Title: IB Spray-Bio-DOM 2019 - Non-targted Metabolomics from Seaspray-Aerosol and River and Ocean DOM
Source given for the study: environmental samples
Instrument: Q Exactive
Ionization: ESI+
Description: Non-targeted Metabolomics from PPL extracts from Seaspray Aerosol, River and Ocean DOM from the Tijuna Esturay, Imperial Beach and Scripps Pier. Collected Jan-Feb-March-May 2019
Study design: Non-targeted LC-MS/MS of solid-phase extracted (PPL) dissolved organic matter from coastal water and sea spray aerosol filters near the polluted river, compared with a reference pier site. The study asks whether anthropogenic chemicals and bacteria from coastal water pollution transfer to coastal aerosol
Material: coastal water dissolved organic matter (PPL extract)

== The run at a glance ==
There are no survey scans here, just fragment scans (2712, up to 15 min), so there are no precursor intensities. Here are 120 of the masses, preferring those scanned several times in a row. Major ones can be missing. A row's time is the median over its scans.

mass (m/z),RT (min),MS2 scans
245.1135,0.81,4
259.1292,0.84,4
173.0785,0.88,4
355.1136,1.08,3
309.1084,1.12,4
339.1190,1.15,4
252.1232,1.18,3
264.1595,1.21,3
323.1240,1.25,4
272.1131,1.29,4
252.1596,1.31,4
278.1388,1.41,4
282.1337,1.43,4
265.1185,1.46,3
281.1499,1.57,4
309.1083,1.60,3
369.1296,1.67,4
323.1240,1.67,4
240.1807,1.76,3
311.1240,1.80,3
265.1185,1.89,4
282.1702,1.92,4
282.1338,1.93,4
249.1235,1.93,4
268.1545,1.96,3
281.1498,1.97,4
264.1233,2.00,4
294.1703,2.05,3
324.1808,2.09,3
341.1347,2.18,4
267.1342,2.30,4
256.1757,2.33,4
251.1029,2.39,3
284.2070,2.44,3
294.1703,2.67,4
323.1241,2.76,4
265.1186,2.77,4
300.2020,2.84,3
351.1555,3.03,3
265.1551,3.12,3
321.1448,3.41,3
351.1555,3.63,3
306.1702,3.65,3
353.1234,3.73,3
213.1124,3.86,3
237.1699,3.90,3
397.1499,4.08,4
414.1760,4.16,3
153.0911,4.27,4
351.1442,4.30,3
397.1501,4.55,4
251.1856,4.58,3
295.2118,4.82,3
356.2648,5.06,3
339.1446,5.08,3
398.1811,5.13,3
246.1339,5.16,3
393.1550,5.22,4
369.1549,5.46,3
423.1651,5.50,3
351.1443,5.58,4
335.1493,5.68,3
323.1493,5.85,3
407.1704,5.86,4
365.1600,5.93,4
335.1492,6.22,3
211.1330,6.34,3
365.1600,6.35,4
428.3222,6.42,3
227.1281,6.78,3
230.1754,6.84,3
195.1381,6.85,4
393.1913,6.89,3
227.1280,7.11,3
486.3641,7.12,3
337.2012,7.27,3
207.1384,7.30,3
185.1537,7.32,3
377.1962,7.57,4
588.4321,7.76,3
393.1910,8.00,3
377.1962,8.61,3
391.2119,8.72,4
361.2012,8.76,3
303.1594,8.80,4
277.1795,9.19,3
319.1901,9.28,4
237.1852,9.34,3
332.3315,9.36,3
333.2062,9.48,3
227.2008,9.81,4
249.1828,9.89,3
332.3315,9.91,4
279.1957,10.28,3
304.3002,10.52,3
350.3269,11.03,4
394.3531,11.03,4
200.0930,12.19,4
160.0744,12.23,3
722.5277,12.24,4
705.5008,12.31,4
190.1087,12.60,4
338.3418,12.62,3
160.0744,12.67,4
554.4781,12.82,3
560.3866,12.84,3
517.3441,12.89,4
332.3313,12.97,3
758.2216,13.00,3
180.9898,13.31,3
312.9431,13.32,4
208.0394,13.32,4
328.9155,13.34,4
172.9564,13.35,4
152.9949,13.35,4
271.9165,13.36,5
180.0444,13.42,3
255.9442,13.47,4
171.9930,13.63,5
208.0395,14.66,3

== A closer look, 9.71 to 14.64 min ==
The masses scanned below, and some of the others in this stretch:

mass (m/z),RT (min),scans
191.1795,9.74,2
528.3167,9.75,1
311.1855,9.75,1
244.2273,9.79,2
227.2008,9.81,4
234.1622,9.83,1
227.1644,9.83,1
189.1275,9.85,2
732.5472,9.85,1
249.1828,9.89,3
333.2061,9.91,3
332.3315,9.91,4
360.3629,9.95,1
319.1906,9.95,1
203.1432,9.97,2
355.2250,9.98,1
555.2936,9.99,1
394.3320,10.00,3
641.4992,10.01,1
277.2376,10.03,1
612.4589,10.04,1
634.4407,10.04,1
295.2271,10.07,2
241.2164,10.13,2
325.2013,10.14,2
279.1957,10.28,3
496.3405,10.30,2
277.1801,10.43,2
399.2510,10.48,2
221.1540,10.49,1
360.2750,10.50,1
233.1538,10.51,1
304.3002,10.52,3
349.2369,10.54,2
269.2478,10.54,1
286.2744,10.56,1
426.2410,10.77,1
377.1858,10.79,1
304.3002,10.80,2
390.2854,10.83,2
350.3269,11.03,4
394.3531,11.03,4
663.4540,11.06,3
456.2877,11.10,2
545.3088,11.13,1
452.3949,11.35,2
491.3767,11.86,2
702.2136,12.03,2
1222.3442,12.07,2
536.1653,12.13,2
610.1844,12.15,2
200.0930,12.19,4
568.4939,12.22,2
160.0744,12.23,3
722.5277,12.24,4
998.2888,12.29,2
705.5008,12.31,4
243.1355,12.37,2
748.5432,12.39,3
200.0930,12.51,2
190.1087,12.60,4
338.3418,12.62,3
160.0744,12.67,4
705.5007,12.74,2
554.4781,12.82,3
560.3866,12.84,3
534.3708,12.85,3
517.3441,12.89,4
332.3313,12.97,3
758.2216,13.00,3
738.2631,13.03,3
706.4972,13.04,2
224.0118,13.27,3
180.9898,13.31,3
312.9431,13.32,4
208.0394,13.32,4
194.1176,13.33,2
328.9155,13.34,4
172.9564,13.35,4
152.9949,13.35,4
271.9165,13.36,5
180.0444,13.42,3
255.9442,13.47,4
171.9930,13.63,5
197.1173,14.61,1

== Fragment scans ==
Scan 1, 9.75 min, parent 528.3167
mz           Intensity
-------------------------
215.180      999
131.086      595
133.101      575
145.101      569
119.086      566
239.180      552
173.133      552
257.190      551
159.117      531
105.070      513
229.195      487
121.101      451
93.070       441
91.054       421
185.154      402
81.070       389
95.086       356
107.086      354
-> Ion formula probably C27H46NO9+.
Peak formulas, by exact mass:
81.070 C6H9+
91.054 C7H7+
93.070 C7H9+
95.086 C7H11+
105.070 C8H9+
107.086 C8H11+
119.086 C9H11+
121.101 C9H13+
131.086 C10H11+
133.101 C10H13+
145.101 C11H13+
159.117 C12H15+
173.133 C13H17+
185.154 C11H21O2+
215.180 C16H23+
229.195 C17H25+
239.180 C18H23+
257.190 C18H25O+

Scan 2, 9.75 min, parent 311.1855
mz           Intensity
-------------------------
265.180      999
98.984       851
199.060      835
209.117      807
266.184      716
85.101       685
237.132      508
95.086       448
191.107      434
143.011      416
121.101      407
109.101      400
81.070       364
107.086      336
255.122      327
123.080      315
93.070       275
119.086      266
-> C17H27O5+; most likely C17H26O5 as [M+H]+. No structure assigned.
Peak formulas, by exact mass:
81.070 C6H9+
85.101 C6H13+
93.070 C7H9+
95.086 C7H11+
107.086 C8H11+
109.101 C8H13+
119.086 C9H11+ (loss of C8H16O5)
121.101 C9H13+ (loss of C8H14O5)
123.080 C8H11O+ (loss of C9H16O4)
191.107 C12H15O2+ (loss of C5H12O3)
199.060 C9H11O5+ (loss of C8H16)
209.117 C12H17O3+ (loss of C5H10O2)
255.122 C13H19O5+ (loss of C4H8)
265.180 C16H25O3+ (loss of CH2O2)

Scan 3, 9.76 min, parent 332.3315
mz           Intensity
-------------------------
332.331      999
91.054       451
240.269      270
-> [M]+ of C23H42N: Benzyl-dimethyl-tetradecylammonium, CCCCCCCCCCCCCC[N+](C)(C)Cc1ccccc1, or an isomer much like it. Class: Benzene and substituted derivatives.
Peak formulas, by exact mass:
91.054 C7H7+
240.269 C16H34N+ (loss of C7H8)
332.331 C23H42N+ (precursor)

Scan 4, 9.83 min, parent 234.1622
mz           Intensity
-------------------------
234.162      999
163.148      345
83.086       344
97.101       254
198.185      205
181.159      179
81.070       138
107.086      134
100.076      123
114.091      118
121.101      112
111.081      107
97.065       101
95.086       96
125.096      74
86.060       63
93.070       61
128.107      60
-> Ion formula probably C12H25ClNO+.
Peak formulas, by exact mass:
81.070 C6H9+
83.086 C6H11+ (loss of C6H14ClNO)
86.060 C4H8NO+ (loss of C8H17Cl)
93.070 C7H9+
95.086 C7H11+
97.065 C6H9O+
97.101 C7H13+ (loss of C5H12ClNO)
100.076 C5H10NO+ (loss of C7H15Cl)
107.086 C8H11+
111.081 C7H11O+
114.091 C6H12NO+ (loss of C6H13Cl)
121.101 C9H13+
125.096 C8H13O+
128.107 C7H14NO+ (loss of C5H11Cl)
198.185 C12H24NO+ (loss of HCl)
234.162 C12H25ClNO+ (precursor)

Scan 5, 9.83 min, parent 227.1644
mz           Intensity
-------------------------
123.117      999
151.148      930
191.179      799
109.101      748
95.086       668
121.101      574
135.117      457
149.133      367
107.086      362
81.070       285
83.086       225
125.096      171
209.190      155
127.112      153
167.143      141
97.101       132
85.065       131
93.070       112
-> C13H23O3+; most likely C13H22O3 as [M+H]+. No structure assigned.
Peak formulas, by exact mass:
81.070 C6H9+ (loss of C7H14O3)
83.086 C6H11+ (loss of C7H12O3)
85.065 C5H9O+ (loss of C8H14O2)
93.070 C7H9+ (loss of C6H14O3)
95.086 C7H11+ (loss of C6H12O3)
97.101 C7H13+ (loss of C6H10O3)
107.086 C8H11+ (loss of C5H12O3)
109.101 C8H13+ (loss of C5H10O3)
121.101 C9H13+ (loss of C4H10O3)
123.117 C9H15+ (loss of C4H8O3)
125.096 C8H13O+ (loss of C5H10O2)
127.112 C8H15O+ (loss of C5H8O2)
135.117 C10H15+ (loss of C3H8O3)
149.133 C11H17+ (loss of C2H6O3)
151.148 C11H19+ (loss of C2H4O3)
167.143 C11H19O+ (loss of C2H4O2)

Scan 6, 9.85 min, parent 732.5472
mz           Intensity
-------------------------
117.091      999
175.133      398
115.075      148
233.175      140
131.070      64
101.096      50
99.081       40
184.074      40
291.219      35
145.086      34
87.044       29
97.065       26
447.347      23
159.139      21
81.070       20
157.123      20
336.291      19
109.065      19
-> Tentatively PPG (12), CC(O)COC(C)COC(C)COC(C)COC(C)COC(C)COC(C)COC(C)COC(C)COC(C)COC(C)COC(C)CO (C36H74O13, [M+NH4]+). Class: Organooxygen compounds.
Peak formulas, by exact mass:
99.081 C6H11O+
101.096 C6H13O+
115.075 C6H11O2+
117.091 C6H13O2+
131.070 C6H11O3+
175.133 C9H19O3+
233.175 C12H25O4+
Candidates for C36H74O13 [M+NH4]+, with the chance of each:
PPG (12), CC(O)COC(C)COC(C)COC(C)COC(C)COC(C)COC(C)COC(C)COC(C)COC(C)COC(C)COC(C)CO (0.67)
OCCCOCCCOCCCOCCCOCCCOCCCOCCCOCCCOCCCOCCCOCCCOCCCO (0.05)
other (0.28)

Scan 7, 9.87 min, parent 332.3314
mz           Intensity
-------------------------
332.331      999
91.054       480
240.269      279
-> [M]+ of C23H42N: Benzyl-dimethyl-tetradecylammonium, CCCCCCCCCCCCCC[N+](C)(C)Cc1ccccc1, or an isomer much like it. Class: Benzene and substituted derivatives.
Peak formulas, by exact mass:
91.054 C7H7+
240.269 C16H34N+ (loss of C7H8)
332.331 C23H42N+ (precursor)

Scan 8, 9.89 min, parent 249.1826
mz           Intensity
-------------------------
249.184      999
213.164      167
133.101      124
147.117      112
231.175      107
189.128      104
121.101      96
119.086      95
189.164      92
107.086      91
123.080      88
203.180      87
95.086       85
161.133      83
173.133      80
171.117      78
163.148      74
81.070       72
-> C14H26NaO2+; most likely C14H26O2 as [M+Na]+. No structure assigned. Another ion of the same compound would help confirm this.
Peak formulas, by exact mass:
81.070 C6H9+ (loss of C8H17NaO2)
95.086 C7H11+ (loss of C7H15NaO2)
107.086 C8H11+
119.086 C9H11+
121.101 C9H13+
123.080 C8H11O+
133.101 C10H13+
147.117 C11H15+
161.133 C12H17+
163.148 C12H19+
189.164 C14H21+
249.184 C14H26NaO2+ (precursor)

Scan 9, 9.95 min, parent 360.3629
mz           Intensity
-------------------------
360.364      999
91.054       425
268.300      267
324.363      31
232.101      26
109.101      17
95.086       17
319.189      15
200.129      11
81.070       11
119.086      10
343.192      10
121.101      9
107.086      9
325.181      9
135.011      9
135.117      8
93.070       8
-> Tentatively Cetalkonium, CCCCCCCCCCCCCCCC[N+](C)(C)Cc1ccccc1 or a related isomer (C25H46N, [M]+). Class: Benzene and substituted derivatives.
Peak formulas, by exact mass:
91.054 C7H7+
95.086 C7H11+
109.101 C8H13+
268.300 C18H38N+ (loss of C7H8)
360.364 C25H46N+ (precursor)

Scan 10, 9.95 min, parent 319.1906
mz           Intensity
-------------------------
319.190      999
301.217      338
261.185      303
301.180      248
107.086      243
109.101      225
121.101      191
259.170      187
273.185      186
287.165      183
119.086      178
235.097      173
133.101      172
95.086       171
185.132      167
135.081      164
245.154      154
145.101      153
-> Composition C19H27O4+; not identified further.
Peak formulas, by exact mass:
95.086 C7H11+
107.086 C8H11+
109.101 C8H13+
119.086 C9H11+
121.101 C9H13+ (loss of C10H14O4)
133.101 C10H13+ (loss of C9H14O4)
135.081 C9H11O+ (loss of C10H16O3)
145.101 C11H13+ (loss of C8H14O4)
185.132 C14H17+ (loss of C5H10O4)
235.097 C13H15O4+ (loss of C6H12)
245.154 C16H21O2+ (loss of C3H6O2)
259.170 C17H23O2+ (loss of C2H4O2)
261.185 C17H25O2+ (loss of C2H2O2)
273.185 C18H25O2+ (loss of CH2O2)
287.165 C18H23O3+ (loss of CH4O)
301.180 C19H25O3+ (loss of H2O)
319.190 C19H27O4+ (precursor)

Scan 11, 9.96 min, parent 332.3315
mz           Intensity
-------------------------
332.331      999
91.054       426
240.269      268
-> [M]+ of C23H42N: Benzyl-dimethyl-tetradecylammonium, CCCCCCCCCCCCCC[N+](C)(C)Cc1ccccc1, or an isomer much like it. Class: Benzene and substituted derivatives.
Peak formulas, by exact mass:
91.054 C7H7+
240.269 C16H34N+ (loss of C7H8)
332.331 C23H42N+ (precursor)

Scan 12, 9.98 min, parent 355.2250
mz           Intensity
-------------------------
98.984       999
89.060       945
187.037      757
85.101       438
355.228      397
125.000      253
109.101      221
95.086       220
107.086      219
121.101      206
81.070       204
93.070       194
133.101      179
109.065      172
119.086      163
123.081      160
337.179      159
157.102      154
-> Tentatively 2-(2-dodecoxyethoxy)ethyl dihydrogen phosphate, CCCCCCCCCCCCOCCOCCOP(=O)(O)O or a related isomer (C16H35O6P, [M+H]+). Class: Organic phosphoric acids and derivatives.
Peak formulas, by exact mass:
81.070 C6H9+
85.101 C6H13+
89.060 C4H9O2+
93.070 C7H9+
95.086 C7H11+
98.984 H4O4P+
107.086 C8H11+
109.065 C7H9O+
109.101 C8H13+
119.086 C9H11+
121.101 C9H13+
123.081 C8H11O+
125.000 C2H6O4P+
133.101 C10H13+
157.102 C12H13+
187.037 C4H12O6P+ (loss of C12H24)
355.228 C16H36O6P+ (precursor)
Candidates for C16H35O6P [M+H]+, with the chance of each:
2-(2-dodecoxyethoxy)ethyl dihydrogen phosphate, CCCCCCCCCCCCOCCOCCOP(=O)(O)O (0.27)
other (0.73)

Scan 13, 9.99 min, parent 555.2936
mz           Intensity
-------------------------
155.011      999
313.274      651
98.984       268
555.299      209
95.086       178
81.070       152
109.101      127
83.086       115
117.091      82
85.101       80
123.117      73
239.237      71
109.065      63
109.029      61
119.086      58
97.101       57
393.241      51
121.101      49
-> Likely the lipid LPI 16:0 (C25H49O12P, [M+H-H2O]+).
Peak formulas, by exact mass:
81.070 C6H9+
83.086 C6H11+
85.101 C6H13+
95.086 C7H11+
97.101 C7H13+
98.984 H4O4P+
109.029 C6H5O2+
109.065 C7H9O+
109.101 C8H13+
117.091 C6H13O2+
119.086 C9H11+
121.101 C9H13+
123.117 C9H15+
155.011 C3H8O5P+
239.237 C16H31O+
313.274 C19H37O3+
393.241 C19H38O6P+ (loss of C6H10O5)
555.299 C25H48O11P+ (precursor)

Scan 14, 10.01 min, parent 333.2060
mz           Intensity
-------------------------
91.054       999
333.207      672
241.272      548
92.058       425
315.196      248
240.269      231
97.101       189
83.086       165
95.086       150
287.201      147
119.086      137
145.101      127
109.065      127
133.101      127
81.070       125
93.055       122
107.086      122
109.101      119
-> C20H29O4+; most likely C20H28O4 as [M+H]+. No structure assigned.
Peak formulas, by exact mass:
81.070 C6H9+
83.086 C6H11+
91.054 C7H7+
93.055 C3H9O3+
95.086 C7H11+
97.101 C7H13+
107.086 C8H11+
109.065 C7H9O+
109.101 C8H13+
119.086 C9H11+
133.101 C10H13+
145.101 C11H13+ (loss of C9H16O4)
287.201 C19H27O2+ (loss of CH2O2)
315.196 C20H27O3+ (loss of H2O)
333.207 C20H29O4+ (precursor)

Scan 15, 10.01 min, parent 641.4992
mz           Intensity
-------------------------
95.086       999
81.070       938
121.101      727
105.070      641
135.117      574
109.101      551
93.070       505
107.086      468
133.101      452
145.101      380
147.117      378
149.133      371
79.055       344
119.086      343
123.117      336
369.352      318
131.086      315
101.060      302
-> C37H69O8+; most likely C37H68O8 as [M+H]+. No structure assigned.
Peak formulas, by exact mass:
79.055 C6H7+
81.070 C6H9+
93.070 C7H9+
95.086 C7H11+
101.060 C5H9O2+
105.070 C8H9+
107.086 C8H11+
109.101 C8H13+
119.086 C9H11+
121.101 C9H13+
123.117 C9H15+
131.086 C10H11+
133.101 C10H13+
135.117 C10H15+
145.101 C11H13+
147.117 C11H15+
149.133 C11H17+

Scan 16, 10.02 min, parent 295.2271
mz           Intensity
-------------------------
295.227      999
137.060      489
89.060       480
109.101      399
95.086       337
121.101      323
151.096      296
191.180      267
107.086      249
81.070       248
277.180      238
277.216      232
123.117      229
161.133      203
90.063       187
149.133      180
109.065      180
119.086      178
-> C18H31O3+; most likely C18H30O3 as [M+H]+. No structure assigned.
Peak formulas, by exact mass:
81.070 C6H9+
95.086 C7H11+
107.086 C8H11+ (loss of C10H20O3)
109.065 C7H9O+ (loss of C11H22O2)
109.101 C8H13+ (loss of C10H18O3)
119.086 C9H11+ (loss of C9H20O3)
121.101 C9H13+ (loss of C9H18O3)
123.117 C9H15+ (loss of C9H16O3)
137.060 C8H9O2+ (loss of C10H22O)
149.133 C11H17+ (loss of C7H14O3)
161.133 C12H17+ (loss of C6H14O3)
191.180 C14H23+ (loss of C4H8O3)
277.216 C18H29O2+ (loss of H2O)
295.227 C18H31O3+ (precursor)

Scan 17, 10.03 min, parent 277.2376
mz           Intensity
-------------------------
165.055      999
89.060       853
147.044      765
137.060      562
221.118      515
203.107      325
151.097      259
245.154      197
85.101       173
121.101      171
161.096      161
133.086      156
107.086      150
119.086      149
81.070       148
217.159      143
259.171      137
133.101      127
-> Composition C15H33O4+; not identified further.

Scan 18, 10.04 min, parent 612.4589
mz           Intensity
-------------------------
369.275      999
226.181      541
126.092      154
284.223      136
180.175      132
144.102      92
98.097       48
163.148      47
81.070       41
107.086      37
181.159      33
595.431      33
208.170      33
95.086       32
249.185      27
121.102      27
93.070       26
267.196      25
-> Ion formula probably C33H62N3O7+.
Peak formulas, by exact mass:
81.070 C6H9+
98.097 C6H12N+
126.092 C7H12NO+
144.102 C7H14NO2+
163.148 C12H19+
180.175 C12H22N+
226.181 C13H24NO2+
284.223 C16H30NO3+
369.275 C20H37N2O4+

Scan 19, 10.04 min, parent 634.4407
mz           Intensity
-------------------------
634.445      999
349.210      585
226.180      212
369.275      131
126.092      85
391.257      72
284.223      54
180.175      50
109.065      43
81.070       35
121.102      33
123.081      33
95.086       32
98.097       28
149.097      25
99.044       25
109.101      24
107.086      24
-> Ion formula probably C33H61N3NaO7+. Another ion of the same compound would help confirm this.
Peak formulas, by exact mass:
81.070 C6H9+
95.086 C7H11+
98.097 C6H12N+
99.044 C5H7O2+
107.086 C8H11+
109.065 C7H9O+
109.101 C8H13+
121.102 C9H13+
123.081 C8H11O+
126.092 C7H12NO+
149.097 C10H13O+
180.175 C12H22N+
226.180 C13H24NO2+
349.210 C17H30N2NaO4+
369.275 C20H37N2O4+
391.257 C20H36N2NaO4+
634.445 C33H61N3NaO7+ (precursor)

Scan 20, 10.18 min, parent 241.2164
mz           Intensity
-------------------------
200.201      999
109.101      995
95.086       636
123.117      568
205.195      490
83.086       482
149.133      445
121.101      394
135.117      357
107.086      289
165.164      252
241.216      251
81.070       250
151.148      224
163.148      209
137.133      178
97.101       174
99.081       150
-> C15H29O2+; most likely C15H28O2 as [M+H]+. No structure assigned.
Peak formulas, by exact mass:
81.070 C6H9+ (loss of C9H20O2)
83.086 C6H11+ (loss of C9H18O2)
95.086 C7H11+ (loss of C8H18O2)
97.101 C7H13+ (loss of C8H16O2)
99.081 C6H11O+ (loss of C9H18O)
107.086 C8H11+
109.101 C8H13+ (loss of C7H16O2)
121.101 C9H13+
123.117 C9H15+ (loss of C6H14O2)
137.133 C10H17+ (loss of C5H12O2)
151.148 C11H19+ (loss of C4H10O2)
163.148 C12H19+
165.164 C12H21+ (loss of C3H8O2)
205.195 C15H25+ (loss of 2 H2O)
241.216 C15H29O2+ (precursor)

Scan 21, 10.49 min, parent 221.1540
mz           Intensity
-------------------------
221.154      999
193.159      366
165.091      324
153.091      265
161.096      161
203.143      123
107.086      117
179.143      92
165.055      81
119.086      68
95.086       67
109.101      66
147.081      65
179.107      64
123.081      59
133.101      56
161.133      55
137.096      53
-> C14H21O2+; most likely C14H20O2 as [M+H]+. No structure assigned.
Peak formulas, by exact mass:
95.086 C7H11+ (loss of C7H10O2)
107.086 C8H11+ (loss of C6H10O2)
109.101 C8H13+ (loss of C6H8O2)
119.086 C9H11+ (loss of C5H10O2)
123.081 C8H11O+ (loss of C6H10O)
133.101 C10H13+ (loss of C4H8O2)
137.096 C9H13O+ (loss of C5H8O)
147.081 C10H11O+ (loss of C4H10O)
153.091 C9H13O2+ (loss of C5H8)
161.096 C11H13O+ (loss of C3H8O)
161.133 C12H17+ (loss of C2H4O2)
165.091 C10H13O2+ (loss of C4H8)
179.107 C11H15O2+ (loss of C3H6)
179.143 C12H19O+ (loss of C2H2O)
193.159 C13H21O+ (loss of CO)
203.143 C14H19O+ (loss of H2O)
221.154 C14H21O2+ (precursor)

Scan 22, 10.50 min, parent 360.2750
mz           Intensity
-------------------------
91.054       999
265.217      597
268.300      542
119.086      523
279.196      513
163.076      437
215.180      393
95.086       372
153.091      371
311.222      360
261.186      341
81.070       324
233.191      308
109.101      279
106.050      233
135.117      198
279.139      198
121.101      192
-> Composition C19H38NO5+; not identified further.
Peak formulas, by exact mass:
81.070 C6H9+
91.054 C7H7+
95.086 C7H11+
109.101 C8H13+
119.086 C9H11+
121.101 C9H13+
135.117 C10H15+
153.091 C9H13O2+
163.076 C10H11O2+
215.180 C16H23+
233.191 C16H25O+
261.186 C17H25O2+
265.217 C17H29O2+
279.196 C17H27O3+
311.222 C18H31O4+

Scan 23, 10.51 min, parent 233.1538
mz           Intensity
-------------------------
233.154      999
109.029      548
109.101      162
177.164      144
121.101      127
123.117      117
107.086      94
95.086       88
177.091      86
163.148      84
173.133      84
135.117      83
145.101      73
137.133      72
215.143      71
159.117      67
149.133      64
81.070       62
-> Composition C15H21O2+; not identified further.
Peak formulas, by exact mass:
81.070 C6H9+ (loss of C9H12O2)
95.086 C7H11+ (loss of C8H10O2)
107.086 C8H11+ (loss of C7H10O2)
109.029 C6H5O2+ (loss of C9H16)
109.101 C8H13+ (loss of C7H8O2)
121.101 C9H13+ (loss of C6H8O2)
123.117 C9H15+ (loss of C6H6O2)
135.117 C10H15+ (loss of C5H6O2)
137.133 C10H17+ (loss of C5H4O2)
145.101 C11H13+ (loss of C4H8O2)
149.133 C11H17+ (loss of C4H4O2)
159.117 C12H15+ (loss of C3H6O2)
163.148 C12H19+ (loss of C3H2O2)
173.133 C13H17+ (loss of C2H4O2)
177.091 C11H13O2+ (loss of C4H8)
177.164 C13H21+ (loss of C2O2)
215.143 C15H19O+ (loss of H2O)
233.154 C15H21O2+ (precursor)

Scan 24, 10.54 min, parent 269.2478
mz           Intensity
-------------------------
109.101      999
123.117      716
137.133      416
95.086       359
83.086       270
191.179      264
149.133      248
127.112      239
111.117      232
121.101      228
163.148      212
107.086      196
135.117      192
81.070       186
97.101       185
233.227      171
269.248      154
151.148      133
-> Composition C17H33O2+; not identified further.
Peak formulas, by exact mass:
81.070 C6H9+ (loss of C11H24O2)
83.086 C6H11+ (loss of C11H22O2)
95.086 C7H11+ (loss of C10H22O2)
97.101 C7H13+ (loss of C10H20O2)
107.086 C8H11+
109.101 C8H13+ (loss of C9H20O2)
111.117 C8H15+ (loss of C9H18O2)
121.101 C9H13+
123.117 C9H15+ (loss of C8H18O2)
127.112 C8H15O+ (loss of C9H18O)
135.117 C10H15+
137.133 C10H17+ (loss of C7H16O2)
151.148 C11H19+ (loss of C6H14O2)
191.179 C14H23+
233.227 C17H29+ (loss of 2 H2O)
269.248 C17H33O2+ (precursor)

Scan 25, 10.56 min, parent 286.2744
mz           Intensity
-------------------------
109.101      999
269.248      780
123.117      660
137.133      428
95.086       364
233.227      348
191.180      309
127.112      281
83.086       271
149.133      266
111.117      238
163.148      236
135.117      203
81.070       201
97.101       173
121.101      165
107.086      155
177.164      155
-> C17H36NO2+; most likely C17H32O2 as [M+NH4]+. No structure assigned.
Peak formulas, by exact mass:
81.070 C6H9+
83.086 C6H11+
95.086 C7H11+
97.101 C7H13+ (loss of C10H23NO2)
107.086 C8H11+
109.101 C8H13+
111.117 C8H15+ (loss of C9H21NO2)
121.101 C9H13+
123.117 C9H15+
127.112 C8H15O+ (loss of C9H21NO)
135.117 C10H15+
137.133 C10H17+
149.133 C11H17+
191.180 C14H23+
233.227 C17H29+ (loss of 2 H2O + NH3)
269.248 C17H33O2+ (loss of NH3)

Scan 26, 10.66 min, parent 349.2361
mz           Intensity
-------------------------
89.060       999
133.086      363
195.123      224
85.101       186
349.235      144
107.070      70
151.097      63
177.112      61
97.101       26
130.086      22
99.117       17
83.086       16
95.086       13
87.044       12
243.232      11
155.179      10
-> Ion formula probably C19H34NaO4+.
Peak formulas, by exact mass:
85.101 C6H13+
107.070 C4H11O3+
151.097 C6H15O4+ (loss of C13H19Na)
349.235 C19H34NaO4+ (precursor)

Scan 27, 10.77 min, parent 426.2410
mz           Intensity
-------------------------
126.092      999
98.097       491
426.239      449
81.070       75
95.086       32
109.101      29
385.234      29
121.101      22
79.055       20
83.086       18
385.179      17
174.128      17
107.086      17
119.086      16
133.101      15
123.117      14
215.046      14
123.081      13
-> Tentative formulas, best first: C22H37NO5P+, score 0.65. The first would be C22H36NO5P as [M+H]+. If C22H37NO5P+: fragment formulas: 126.092 C7H12NO+, 98.097 C6H12N+, 81.070 C6H9+. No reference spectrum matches.

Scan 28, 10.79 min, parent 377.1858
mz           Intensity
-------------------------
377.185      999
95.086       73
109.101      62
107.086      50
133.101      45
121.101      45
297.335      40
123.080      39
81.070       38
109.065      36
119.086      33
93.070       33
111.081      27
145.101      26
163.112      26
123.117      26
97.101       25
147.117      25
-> C19H31NaO4P+; most likely C19H31O4P as [M+Na]+. No structure assigned. Class: Organic phosphoric acids and derivatives. Another ion of the same compound would help confirm this.
Peak formulas, by exact mass:
81.070 C6H9+
93.070 C7H9+
95.086 C7H11+
97.101 C7H13+
107.086 C8H11+
109.065 C7H9O+
109.101 C8H13+
111.081 C7H11O+
119.086 C9H11+
121.101 C9H13+
123.080 C8H11O+
123.117 C9H15+
133.101 C10H13+
145.101 C11H13+
147.117 C11H15+
163.112 C11H15O+
377.185 C19H31NaO4P+ (precursor)

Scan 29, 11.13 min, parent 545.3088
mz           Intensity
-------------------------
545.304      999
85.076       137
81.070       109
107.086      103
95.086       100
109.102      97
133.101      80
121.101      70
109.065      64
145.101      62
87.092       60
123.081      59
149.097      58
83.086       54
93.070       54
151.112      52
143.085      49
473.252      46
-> Small ions: 151.112 C10H15O+, 145.101 C11H13+, 143.085 C11H11+, 133.101 C10H13+, 123.081 C8H11O+, 121.101 C9H13+, 109.102 C8H13+, 109.065 C7H9O+, 107.086 C8H11+, 95.086 C7H11+, 93.070 C7H9+, 87.092 C4H11N2+, 85.076 C4H9N2+, 83.086 C6H11+, 81.070 C6H9+. No confident formula. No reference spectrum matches.

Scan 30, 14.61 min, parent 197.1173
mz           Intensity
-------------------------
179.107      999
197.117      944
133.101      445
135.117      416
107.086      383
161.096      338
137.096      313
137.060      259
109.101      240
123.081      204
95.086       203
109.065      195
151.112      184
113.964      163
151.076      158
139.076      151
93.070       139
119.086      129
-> Likely Loliolide, CC1(C)CC(O)CC2(C)OC(=O)C=C12 or a close isomer (C11H16O3, [M+H]+). Class: Benzofurans.
Peak formulas, by exact mass:
93.070 C7H9+ (loss of C4H8O3)
95.086 C7H11+ (loss of C4H6O3)
107.086 C8H11+ (loss of C3H6O3)
109.065 C7H9O+ (loss of C4H8O2)
109.101 C8H13+ (loss of C3H4O3)
119.086 C9H11+ (loss of C2H6O3)
123.081 C8H11O+ (loss of C3H6O2)
133.101 C10H13+ (loss of CH2O2 + H2O)
135.117 C10H15+ (loss of CH2O3)
137.060 C8H9O2+ (loss of C3H8O)
137.096 C9H13O+ (loss of C2H4O2)
139.076 C8H11O2+ (loss of C3H6O)
151.076 C9H11O2+ (loss of C2H6O)
151.112 C10H15O+ (loss of CH2O2)
161.096 C11H13O+ (loss of 2 H2O)
179.107 C11H15O2+ (loss of H2O)
197.117 C11H17O3+ (precursor)
Candidates for C11H16O3 [M+H]+, with the chance of each:
Loliolide, CC1(C)CC(O)CC2(C)OC(=O)C=C12 (0.41)
other (0.59)

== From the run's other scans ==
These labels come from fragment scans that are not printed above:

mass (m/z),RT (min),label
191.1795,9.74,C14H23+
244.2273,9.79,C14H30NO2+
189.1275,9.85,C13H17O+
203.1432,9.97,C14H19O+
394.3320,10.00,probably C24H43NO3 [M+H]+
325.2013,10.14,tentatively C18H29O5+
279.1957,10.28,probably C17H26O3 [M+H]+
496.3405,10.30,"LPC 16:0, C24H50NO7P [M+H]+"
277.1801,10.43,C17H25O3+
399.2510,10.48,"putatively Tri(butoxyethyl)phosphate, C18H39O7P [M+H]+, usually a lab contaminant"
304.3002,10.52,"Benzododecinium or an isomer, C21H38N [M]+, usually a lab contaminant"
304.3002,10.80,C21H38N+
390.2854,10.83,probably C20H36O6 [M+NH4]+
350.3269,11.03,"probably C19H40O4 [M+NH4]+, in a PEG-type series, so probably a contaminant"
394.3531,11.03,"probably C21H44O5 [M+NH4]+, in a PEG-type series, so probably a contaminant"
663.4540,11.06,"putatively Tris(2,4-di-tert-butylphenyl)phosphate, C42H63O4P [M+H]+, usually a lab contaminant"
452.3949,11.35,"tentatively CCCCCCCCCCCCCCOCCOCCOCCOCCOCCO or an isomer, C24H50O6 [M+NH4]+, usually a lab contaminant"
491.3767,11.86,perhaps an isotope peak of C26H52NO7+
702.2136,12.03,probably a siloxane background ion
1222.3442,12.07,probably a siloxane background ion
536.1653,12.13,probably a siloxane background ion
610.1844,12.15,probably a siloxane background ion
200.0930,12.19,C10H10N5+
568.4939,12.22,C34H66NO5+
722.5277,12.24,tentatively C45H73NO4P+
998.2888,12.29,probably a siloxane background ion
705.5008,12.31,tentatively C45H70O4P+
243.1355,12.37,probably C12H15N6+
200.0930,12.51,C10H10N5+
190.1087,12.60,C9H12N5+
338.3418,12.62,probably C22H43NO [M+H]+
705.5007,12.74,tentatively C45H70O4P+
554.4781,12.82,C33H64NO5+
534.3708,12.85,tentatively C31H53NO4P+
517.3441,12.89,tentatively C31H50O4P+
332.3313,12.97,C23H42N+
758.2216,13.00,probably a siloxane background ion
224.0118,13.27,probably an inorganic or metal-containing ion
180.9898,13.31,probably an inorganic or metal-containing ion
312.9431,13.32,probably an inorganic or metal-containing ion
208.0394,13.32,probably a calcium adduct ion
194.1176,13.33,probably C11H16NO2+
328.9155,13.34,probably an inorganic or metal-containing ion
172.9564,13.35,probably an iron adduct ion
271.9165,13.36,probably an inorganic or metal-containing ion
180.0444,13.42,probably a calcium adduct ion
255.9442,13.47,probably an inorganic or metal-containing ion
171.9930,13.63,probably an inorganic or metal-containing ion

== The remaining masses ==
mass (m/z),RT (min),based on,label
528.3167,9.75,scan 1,tentatively C27H46NO9+
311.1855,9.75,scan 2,probably C17H26O5 [M+H]+
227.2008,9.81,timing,probably [M+H]+ of the molecule that gives 249.1828 (C14H26O2)
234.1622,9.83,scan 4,tentatively C12H25ClNO+
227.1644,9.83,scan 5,probably C13H22O3 [M+H]+
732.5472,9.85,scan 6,"tentatively PPG (12), C36H74O13 [M+NH4]+, usually a lab contaminant"
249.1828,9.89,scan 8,probably C14H26O2 [M+Na]+
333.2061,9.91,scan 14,probably C20H28O4 [M+H]+
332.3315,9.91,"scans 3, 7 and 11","Benzyl-dimethyl-tetradecylammonium or an isomer, C23H42N [M]+, usually a lab contaminant"
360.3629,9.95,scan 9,"tentatively Cetalkonium or an isomer, C25H46N [M]+, usually a lab contaminant"
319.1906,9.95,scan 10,C19H27O4+
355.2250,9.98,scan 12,"tentatively 2-(2-dodecoxyethoxy)ethyl dihydrogen phosphate or an isomer, C16H35O6P [M+H]+, usually a lab contaminant"
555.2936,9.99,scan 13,"likely LPI 16:0, C25H49O12P [M+H-H2O]+"
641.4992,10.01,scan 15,probably C37H68O8 [M+H]+
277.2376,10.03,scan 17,probably C15H33O4+
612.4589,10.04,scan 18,tentatively C33H62N3O7+
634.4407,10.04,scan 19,tentatively C33H61N3NaO7+
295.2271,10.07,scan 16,probably C18H30O3 [M+H]+
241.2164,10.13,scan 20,probably C15H28O2 [M+H]+
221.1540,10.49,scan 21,probably C14H20O2 [M+H]+
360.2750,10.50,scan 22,C19H38NO5+
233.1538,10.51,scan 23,C15H21O2+
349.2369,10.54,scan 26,tentatively C19H34NaO4+
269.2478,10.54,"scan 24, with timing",probably [M+H]+ of the molecule that gives 286.2744 (C17H32O2)
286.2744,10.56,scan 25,probably C17H32O2 [M+NH4]+
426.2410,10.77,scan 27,not assigned
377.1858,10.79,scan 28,probably C19H31O4P [M+Na]+
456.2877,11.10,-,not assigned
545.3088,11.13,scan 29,not assigned
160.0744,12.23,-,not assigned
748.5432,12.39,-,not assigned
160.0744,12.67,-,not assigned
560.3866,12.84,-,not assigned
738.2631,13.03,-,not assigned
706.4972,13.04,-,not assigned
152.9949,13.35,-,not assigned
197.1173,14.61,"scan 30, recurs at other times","likely Loliolide or an isomer, C11H16O3 [M+H]+ (perhaps background, or a peak's tail)"

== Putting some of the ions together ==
- At 9.89 min, 2 masses probably come from one molecule, C14H26O2: 249.1828 [M+Na]+ and 227.2008 [M+H]+.
- At 10.56 min, 2 masses probably come from one molecule, C17H32O2: 286.2744 [M+NH4]+ and 269.2478 [M+H]+.